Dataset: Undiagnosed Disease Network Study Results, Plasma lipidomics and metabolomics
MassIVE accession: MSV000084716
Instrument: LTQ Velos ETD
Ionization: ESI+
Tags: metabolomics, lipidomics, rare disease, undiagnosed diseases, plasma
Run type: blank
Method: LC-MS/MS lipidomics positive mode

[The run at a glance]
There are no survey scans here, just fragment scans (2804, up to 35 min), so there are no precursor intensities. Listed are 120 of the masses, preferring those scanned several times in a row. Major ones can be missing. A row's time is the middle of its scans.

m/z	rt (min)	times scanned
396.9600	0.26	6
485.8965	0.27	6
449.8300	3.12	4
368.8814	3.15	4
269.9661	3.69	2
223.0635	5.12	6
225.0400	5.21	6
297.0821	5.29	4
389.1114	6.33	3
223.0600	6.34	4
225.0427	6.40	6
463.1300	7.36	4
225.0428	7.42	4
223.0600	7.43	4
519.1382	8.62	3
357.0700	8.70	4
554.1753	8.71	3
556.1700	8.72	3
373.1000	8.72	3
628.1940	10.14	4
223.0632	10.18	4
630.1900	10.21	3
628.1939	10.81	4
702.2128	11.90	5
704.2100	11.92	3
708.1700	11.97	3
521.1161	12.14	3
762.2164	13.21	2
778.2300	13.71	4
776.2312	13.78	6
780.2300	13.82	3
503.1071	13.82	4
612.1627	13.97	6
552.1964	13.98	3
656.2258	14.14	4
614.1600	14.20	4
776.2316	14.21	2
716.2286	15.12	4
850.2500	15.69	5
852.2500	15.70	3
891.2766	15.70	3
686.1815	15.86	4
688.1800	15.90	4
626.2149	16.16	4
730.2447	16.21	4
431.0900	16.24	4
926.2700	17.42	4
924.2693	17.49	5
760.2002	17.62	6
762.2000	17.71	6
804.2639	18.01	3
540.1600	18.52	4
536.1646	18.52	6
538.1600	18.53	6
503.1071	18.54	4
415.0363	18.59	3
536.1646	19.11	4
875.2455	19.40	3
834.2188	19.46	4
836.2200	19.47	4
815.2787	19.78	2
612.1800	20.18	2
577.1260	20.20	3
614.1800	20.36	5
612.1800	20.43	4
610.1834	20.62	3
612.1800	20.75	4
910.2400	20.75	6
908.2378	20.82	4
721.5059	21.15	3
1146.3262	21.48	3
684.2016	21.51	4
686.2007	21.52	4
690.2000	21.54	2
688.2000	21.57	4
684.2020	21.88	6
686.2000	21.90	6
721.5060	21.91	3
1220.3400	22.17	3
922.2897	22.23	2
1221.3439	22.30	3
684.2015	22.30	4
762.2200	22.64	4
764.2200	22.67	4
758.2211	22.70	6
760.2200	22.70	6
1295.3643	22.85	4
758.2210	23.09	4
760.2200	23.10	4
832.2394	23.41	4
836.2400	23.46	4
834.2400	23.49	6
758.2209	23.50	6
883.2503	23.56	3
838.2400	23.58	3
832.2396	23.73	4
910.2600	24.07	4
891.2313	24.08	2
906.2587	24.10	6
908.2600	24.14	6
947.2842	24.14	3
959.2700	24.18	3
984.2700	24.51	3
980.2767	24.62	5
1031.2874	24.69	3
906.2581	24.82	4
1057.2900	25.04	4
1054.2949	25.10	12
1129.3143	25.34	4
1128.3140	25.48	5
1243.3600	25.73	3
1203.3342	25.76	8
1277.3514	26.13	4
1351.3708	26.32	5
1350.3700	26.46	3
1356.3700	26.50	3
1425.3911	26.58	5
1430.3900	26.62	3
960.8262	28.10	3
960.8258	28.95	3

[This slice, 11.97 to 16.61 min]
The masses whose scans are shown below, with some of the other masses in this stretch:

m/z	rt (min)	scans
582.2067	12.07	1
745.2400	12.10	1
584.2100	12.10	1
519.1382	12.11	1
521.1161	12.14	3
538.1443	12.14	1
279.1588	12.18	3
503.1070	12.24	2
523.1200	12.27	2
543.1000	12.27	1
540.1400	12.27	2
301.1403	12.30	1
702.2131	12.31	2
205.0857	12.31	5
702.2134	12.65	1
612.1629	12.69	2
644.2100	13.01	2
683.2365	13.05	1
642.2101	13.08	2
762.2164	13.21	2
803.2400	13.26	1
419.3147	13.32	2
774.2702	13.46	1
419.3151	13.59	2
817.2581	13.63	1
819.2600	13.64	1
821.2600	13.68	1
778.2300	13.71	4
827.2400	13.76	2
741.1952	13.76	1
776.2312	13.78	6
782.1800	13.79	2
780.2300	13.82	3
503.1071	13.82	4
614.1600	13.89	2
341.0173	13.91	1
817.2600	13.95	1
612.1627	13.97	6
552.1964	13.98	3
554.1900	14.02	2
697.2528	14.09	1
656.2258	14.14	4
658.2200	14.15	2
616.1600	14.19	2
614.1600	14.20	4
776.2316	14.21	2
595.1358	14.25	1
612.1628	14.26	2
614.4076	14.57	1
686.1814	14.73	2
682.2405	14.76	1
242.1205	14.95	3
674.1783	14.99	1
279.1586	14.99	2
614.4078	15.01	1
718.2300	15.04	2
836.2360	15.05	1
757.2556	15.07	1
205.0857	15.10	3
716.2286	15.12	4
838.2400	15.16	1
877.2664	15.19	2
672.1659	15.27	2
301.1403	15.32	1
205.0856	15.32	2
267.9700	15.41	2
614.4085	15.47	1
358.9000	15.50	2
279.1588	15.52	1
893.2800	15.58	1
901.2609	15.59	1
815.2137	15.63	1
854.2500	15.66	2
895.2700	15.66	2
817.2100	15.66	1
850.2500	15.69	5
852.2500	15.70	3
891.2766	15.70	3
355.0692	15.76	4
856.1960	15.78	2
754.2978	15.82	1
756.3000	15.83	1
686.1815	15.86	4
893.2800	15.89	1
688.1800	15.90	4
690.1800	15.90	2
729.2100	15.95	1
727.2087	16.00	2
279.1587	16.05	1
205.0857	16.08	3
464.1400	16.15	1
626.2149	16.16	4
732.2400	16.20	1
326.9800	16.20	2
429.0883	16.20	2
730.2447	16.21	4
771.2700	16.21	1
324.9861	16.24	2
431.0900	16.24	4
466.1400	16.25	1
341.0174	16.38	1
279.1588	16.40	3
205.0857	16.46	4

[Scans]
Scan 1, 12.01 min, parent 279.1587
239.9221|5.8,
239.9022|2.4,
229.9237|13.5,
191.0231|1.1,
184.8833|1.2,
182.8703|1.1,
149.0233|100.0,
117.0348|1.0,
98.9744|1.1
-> C16H23O4+; most likely C16H22O4 as [M+H]+. No structure assigned. (p = 0.92). Likely class: Benzene and substituted derivatives.
Assigned peaks:
- 149.0233 = C8H5O3+

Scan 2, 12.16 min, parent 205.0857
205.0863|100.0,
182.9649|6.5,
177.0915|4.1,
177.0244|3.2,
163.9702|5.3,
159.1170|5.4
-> Tentative composition C12H13O3+.

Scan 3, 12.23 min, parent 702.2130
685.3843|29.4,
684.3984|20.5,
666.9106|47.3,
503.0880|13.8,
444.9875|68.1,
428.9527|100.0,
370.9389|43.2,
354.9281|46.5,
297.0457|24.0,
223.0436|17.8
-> Likely siloxane background ion. A better scan would help confirm this. (p = 0.92)

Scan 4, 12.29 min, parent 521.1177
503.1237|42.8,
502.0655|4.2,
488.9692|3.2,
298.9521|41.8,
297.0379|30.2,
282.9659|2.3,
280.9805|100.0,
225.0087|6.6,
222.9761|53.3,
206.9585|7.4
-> Likely siloxane background ion. A better scan would help confirm this. (p = 0.91)

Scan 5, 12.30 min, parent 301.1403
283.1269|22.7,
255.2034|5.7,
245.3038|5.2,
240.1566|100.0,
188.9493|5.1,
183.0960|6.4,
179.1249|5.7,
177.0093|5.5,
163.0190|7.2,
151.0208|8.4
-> The ion is C16H22NaO4+. Another ion of the same compound would help confirm this. Much of the strong signal is not assigned to this ion.

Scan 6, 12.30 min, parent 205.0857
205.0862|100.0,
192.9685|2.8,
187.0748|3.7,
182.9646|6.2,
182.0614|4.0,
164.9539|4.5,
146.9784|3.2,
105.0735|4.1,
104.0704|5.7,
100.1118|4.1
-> Tentative composition C12H13O3+. A better scan would help confirm this.

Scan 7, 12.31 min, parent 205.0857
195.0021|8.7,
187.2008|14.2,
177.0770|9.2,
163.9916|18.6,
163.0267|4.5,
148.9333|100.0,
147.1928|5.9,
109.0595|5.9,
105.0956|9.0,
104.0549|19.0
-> The ion is C12H13O3+. A better scan would help confirm this. Much of the strong signal is not assigned to this ion.

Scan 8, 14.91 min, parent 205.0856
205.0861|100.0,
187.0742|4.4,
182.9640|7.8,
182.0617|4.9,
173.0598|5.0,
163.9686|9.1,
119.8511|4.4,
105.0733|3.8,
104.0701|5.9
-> The ion is C12H13O3+. A better scan would help confirm this.

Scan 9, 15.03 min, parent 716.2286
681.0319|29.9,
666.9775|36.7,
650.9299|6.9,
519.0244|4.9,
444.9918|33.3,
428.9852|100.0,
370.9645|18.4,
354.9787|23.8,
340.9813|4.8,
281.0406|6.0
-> Likely siloxane background ion. A better scan would help confirm this. (p = 0.93)

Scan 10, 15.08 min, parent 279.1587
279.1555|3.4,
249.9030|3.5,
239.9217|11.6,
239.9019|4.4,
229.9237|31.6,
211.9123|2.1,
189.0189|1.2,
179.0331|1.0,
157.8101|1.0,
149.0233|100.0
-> Tentatively Dibutyl phthalate, CCCCOC(=O)c1ccccc1C(=O)OCCCC or a related isomer (C16H22O4, [M+H]+). (p = 0.54).
Assigned peaks:
- 149.0233 = C8H5O3+
Ranked candidates for C16H22O4 [M+H]+:
- Dibutyl phthalate, CCCCOC(=O)c1ccccc1C(=O)OCCCC 0.35
- none of these 0.65

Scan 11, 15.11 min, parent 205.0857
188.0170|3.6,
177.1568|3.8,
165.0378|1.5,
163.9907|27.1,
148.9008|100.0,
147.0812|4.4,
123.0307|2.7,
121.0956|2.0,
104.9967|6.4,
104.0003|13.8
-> Tentative composition C12H13O3+. A better scan would help confirm this. Much of the strong signal is not assigned to this ion.

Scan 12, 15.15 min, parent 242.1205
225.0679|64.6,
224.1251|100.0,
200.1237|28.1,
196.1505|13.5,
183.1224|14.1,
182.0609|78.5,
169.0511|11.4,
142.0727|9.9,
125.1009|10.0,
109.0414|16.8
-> Unknown.

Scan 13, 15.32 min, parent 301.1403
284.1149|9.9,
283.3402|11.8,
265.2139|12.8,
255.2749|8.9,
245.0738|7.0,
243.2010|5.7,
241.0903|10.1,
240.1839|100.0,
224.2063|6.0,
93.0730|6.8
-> The ion is C16H22NaO4+. Another ion of the same compound would help confirm this. Much of the strong signal is not assigned to this ion.

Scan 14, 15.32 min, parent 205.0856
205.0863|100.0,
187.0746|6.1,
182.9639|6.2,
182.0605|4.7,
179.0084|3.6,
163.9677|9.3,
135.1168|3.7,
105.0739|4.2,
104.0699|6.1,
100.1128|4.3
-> Tentative composition C12H13O3+. A better scan would help confirm this.

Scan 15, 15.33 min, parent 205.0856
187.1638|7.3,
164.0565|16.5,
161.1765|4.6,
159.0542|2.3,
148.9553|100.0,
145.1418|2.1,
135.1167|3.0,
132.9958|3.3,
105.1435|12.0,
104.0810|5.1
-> Tentative composition C12H13O3+. A better scan would help confirm this. Much of the strong signal is not assigned to this ion.

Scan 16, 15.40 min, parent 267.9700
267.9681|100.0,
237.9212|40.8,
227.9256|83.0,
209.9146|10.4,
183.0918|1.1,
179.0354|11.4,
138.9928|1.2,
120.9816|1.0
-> Likely inorganic or metal-containing ion. (p = 0.80)

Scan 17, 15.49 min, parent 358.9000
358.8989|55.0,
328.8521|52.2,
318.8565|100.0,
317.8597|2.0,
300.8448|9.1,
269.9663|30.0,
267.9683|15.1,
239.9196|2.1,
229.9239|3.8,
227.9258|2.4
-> Likely inorganic or metal-containing ion. (p = 0.80)

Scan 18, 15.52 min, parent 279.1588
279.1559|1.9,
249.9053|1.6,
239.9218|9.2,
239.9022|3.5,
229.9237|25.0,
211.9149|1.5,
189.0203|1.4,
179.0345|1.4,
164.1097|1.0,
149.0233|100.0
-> C16H23O4+; most likely C16H22O4 as [M+H]+. No structure assigned. (p = 0.92). Likely class: Benzene and substituted derivatives.
Assigned peaks:
- 279.1559 = C16H23O4+ (precursor)
- 149.0233 = C8H5O3+

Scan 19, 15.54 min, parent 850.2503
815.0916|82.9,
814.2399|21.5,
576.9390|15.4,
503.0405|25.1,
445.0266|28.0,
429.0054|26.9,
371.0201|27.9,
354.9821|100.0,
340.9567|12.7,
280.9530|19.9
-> Likely siloxane background ion. A better scan would help confirm this. (p = 0.93)

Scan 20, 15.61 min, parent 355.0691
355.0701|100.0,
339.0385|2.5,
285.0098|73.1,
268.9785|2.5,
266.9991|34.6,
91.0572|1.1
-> Likely siloxane background ion. (p = 0.95)

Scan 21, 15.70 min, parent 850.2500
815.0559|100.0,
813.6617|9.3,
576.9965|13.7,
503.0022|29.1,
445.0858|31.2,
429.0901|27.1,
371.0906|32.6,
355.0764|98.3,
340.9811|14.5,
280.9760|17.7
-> Likely siloxane background ion. A better scan would help confirm this. (p = 0.93)

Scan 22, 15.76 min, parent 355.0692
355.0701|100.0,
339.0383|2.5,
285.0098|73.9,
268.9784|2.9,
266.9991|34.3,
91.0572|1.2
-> Likely siloxane background ion. (p = 0.95)

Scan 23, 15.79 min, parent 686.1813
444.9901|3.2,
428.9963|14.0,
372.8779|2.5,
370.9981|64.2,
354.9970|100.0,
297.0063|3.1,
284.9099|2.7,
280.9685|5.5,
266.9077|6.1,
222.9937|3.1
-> Likely siloxane background ion. A better scan would help confirm this. (p = 0.93)

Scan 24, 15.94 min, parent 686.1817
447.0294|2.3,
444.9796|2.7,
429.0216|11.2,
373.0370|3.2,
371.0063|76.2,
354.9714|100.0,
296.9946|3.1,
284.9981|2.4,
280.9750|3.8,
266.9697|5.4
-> Likely siloxane background ion. A better scan would help confirm this. (p = 0.93)

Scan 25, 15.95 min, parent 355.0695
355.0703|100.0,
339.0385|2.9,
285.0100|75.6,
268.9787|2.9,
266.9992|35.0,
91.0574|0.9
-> Likely siloxane background ion. (p = 0.95)

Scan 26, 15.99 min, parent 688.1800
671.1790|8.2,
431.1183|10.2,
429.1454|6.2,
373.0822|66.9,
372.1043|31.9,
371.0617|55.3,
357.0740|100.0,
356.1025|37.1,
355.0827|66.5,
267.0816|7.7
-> Likely siloxane background ion. A better scan would help confirm this. (p = 0.93)

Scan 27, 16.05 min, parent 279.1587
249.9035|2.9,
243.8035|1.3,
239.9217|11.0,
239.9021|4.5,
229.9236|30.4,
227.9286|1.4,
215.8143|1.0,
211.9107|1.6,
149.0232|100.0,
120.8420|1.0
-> Tentatively Dibutyl phthalate, CCCCOC(=O)c1ccccc1C(=O)OCCCC or a related isomer (C16H22O4, [M+H]+). (p = 0.54).
Assigned peaks:
- 149.0232 = C8H5O3+
Ranked candidates for C16H22O4 [M+H]+:
- Dibutyl phthalate, CCCCOC(=O)c1ccccc1C(=O)OCCCC 0.35
- none of these 0.65

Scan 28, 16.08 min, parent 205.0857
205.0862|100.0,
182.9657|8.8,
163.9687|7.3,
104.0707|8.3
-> Tentative composition C12H13O3+. A better scan would help confirm this.

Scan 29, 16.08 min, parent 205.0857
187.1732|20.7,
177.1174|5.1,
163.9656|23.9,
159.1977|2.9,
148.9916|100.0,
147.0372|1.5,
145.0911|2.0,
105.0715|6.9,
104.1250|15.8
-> Tentative composition C12H13O3+. A better scan would help confirm this. Much of the strong signal is not assigned to this ion.

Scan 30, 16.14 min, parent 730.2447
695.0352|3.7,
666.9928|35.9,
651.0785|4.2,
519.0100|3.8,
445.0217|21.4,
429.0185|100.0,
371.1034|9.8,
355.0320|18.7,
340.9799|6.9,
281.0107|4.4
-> Likely siloxane background ion. A better scan would help confirm this. (p = 0.93)

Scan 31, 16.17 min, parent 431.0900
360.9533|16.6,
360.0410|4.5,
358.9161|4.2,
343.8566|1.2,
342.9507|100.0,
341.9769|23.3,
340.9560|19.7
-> Likely inorganic or metal-containing ion. A better scan would help confirm this. (p = 0.78)

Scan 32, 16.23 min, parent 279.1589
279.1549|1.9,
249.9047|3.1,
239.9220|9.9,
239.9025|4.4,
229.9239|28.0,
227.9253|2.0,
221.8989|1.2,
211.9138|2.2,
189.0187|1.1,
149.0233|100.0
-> Tentatively Dibutyl phthalate, CCCCOC(=O)c1ccccc1C(=O)OCCCC or a related isomer (C16H22O4, [M+H]+). (p = 0.54).
Assigned peaks:
- 149.0233 = C8H5O3+
Ranked candidates for C16H22O4 [M+H]+:
- Dibutyl phthalate, CCCCOC(=O)c1ccccc1C(=O)OCCCC 0.35
- none of these 0.65

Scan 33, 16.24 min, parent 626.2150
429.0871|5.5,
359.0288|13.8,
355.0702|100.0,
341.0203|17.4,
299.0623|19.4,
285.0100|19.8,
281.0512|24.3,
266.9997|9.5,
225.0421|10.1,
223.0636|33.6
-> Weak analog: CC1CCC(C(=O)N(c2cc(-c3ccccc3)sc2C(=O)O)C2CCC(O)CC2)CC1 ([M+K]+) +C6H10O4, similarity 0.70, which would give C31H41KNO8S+.

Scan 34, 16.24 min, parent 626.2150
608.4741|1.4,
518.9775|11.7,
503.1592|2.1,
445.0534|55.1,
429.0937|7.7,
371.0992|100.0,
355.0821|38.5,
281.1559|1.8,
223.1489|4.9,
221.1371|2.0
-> Likely siloxane background ion. A better scan would help confirm this. (p = 0.93)

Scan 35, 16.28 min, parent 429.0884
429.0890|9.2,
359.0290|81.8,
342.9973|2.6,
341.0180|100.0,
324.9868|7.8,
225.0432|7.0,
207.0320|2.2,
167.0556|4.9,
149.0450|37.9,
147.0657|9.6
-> Likely siloxane background ion. (p = 0.95)

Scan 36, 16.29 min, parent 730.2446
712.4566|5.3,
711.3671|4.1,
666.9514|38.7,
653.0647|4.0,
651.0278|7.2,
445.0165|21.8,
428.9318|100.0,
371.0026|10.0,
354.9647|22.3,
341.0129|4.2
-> Likely siloxane background ion. A better scan would help confirm this. (p = 0.93)

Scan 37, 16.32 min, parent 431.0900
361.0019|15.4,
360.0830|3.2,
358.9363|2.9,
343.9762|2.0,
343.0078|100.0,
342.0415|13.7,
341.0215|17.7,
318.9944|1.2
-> Likely inorganic or metal-containing ion. A better scan would help confirm this. (p = 0.58)

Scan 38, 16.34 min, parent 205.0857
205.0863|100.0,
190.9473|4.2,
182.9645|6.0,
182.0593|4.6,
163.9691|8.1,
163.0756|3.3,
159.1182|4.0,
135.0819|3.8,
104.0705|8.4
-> Tentative composition C12H13O3+. A better scan would help confirm this.

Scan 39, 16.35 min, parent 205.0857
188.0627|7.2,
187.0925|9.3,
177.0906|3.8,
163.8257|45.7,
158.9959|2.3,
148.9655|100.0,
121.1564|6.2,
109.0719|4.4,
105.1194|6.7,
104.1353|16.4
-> Tentative composition C12H13O3+. A better scan would help confirm this. Much of the strong signal is not assigned to this ion.

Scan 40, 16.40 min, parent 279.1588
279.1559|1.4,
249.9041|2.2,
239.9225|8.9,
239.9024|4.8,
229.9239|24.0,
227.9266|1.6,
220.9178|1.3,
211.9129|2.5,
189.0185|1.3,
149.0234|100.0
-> C16H23O4+; most likely C16H22O4 as [M+H]+. No structure assigned. (p = 0.87). Likely class: Benzene and substituted derivatives. A better scan would help confirm this.
Assigned peaks:
- 279.1559 = C16H23O4+ (precursor)
- 149.0234 = C8H5O3+
Ranked candidates for C16H22O4 [M+H]+:
- Dibutyl phthalate, CCCCOC(=O)c1ccccc1C(=O)OCCCC 0.27
- Diisobutyl phthalate, CC(C)COC(=O)c1ccccc1C(=O)OCC(C)C 0.06
- Octyl hydrogen phthalate, CCCCCCCCOC(=O)c1ccccc1C(=O)O 0.06
- none of these 0.61

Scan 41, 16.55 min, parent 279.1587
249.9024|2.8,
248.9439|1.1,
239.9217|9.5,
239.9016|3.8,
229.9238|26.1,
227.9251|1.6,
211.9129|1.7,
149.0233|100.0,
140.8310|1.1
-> C16H23O4+; most likely C16H22O4 as [M+H]+. No structure assigned. A better scan would help confirm this. (p = 0.72).
Assigned peaks:
- 149.0233 = C8H5O3+
Ranked candidates for C16H22O4 [M+H]+:
- Dibutyl phthalate, CCCCOC(=O)c1ccccc1C(=O)OCCCC 0.25
- Diisobutyl phthalate, CC(C)COC(=O)c1ccccc1C(=O)OCC(C)C 0.05
- Octyl hydrogen phthalate, CCCCCCCCOC(=O)c1ccccc1C(=O)O 0.04
- none of these 0.66

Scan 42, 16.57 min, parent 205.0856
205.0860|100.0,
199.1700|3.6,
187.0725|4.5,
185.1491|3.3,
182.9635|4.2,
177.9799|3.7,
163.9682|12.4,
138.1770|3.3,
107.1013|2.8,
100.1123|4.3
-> Tentative composition C12H13O3+. A better scan would help confirm this.

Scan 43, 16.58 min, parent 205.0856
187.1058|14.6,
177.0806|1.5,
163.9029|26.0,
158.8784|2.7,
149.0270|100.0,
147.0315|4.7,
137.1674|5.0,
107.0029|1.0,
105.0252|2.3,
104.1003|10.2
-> Tentative composition C12H13O3+. Much of the strong signal is not assigned to this ion.

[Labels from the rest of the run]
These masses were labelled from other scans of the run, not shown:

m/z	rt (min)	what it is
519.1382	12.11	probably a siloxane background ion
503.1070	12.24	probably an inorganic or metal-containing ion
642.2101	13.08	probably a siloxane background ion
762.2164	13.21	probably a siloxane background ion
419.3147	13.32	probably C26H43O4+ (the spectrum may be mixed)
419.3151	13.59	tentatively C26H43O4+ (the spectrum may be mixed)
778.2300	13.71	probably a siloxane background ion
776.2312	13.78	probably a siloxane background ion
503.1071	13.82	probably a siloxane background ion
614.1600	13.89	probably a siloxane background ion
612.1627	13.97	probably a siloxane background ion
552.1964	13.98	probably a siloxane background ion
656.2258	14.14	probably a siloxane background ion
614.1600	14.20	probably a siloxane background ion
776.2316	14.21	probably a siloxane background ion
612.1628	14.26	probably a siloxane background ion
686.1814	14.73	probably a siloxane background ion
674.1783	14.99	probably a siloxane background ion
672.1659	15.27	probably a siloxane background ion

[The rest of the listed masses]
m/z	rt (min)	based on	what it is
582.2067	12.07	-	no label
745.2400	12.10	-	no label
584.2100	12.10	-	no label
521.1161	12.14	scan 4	probably a siloxane background ion
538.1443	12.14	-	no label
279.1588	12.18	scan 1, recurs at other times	probably C16H22O4 [M+H]+ (perhaps background, or a peak's tail)
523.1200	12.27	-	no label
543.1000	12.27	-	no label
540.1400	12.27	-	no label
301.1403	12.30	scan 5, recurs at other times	probably C16H22NaO4+ (the spectrum may be mixed) (perhaps background, or a peak's tail)
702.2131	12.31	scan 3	probably a siloxane background ion
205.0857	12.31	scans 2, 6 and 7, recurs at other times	tentatively C12H13O3+ (perhaps background, or a peak's tail)
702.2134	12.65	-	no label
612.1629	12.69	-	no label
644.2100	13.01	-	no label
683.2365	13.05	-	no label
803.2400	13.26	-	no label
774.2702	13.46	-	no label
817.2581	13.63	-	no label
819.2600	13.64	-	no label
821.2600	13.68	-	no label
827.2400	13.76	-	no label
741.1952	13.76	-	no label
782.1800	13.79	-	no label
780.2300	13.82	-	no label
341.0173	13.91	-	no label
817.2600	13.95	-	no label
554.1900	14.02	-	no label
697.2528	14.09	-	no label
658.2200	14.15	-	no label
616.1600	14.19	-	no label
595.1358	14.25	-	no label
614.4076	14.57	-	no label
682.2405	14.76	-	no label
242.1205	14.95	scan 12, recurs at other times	no label (perhaps background, or a peak's tail)
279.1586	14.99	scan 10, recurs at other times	tentatively Dibutyl phthalate or an isomer, C16H22O4 [M+H]+, usually a lab contaminant (perhaps background, or a peak's tail)
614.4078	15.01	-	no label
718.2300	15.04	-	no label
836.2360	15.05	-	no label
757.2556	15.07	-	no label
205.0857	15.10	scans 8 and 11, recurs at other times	probably C12H13O3+ (perhaps background, or a peak's tail)
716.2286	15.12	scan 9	probably a siloxane background ion
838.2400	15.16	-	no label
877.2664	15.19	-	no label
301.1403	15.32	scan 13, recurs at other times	probably C16H22NaO4+ (the spectrum may be mixed) (perhaps background, or a peak's tail)
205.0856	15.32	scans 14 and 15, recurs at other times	tentatively C12H13O3+ (perhaps background, or a peak's tail)
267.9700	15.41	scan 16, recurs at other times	probably an inorganic or metal-containing ion (perhaps background, or a peak's tail)
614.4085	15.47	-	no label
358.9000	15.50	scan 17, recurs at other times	probably an inorganic or metal-containing ion (perhaps background, or a peak's tail)
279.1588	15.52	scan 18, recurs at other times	probably C16H22O4 [M+H]+ (perhaps background, or a peak's tail)
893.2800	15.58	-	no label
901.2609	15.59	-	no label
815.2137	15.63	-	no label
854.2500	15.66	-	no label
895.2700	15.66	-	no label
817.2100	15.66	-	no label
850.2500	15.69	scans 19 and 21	probably a siloxane background ion
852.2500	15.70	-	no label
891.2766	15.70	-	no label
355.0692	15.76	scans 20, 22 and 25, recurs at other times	probably a siloxane background ion (perhaps background, or a peak's tail)
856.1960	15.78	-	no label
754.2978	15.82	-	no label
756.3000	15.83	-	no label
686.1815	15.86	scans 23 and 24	probably a siloxane background ion
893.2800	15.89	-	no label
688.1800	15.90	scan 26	probably a siloxane background ion
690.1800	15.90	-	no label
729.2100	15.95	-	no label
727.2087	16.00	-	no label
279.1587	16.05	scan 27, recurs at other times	tentatively Dibutyl phthalate or an isomer, C16H22O4 [M+H]+, usually a lab contaminant (perhaps background, or a peak's tail)
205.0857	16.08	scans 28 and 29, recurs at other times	tentatively C12H13O3+ (perhaps background, or a peak's tail)
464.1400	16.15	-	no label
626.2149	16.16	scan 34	probably a siloxane background ion
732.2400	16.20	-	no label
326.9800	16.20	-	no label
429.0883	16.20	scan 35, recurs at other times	probably a siloxane background ion (perhaps background, or a peak's tail)
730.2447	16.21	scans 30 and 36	probably a siloxane background ion
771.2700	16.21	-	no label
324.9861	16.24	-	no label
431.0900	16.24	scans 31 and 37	probably an inorganic or metal-containing ion
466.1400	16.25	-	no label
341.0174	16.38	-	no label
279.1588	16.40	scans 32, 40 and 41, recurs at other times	tentatively Dibutyl phthalate or an isomer, C16H22O4 [M+H]+, usually a lab contaminant (perhaps background, or a peak's tail)
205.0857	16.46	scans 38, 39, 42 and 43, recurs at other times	tentatively C12H13O3+ (perhaps background, or a peak's tail)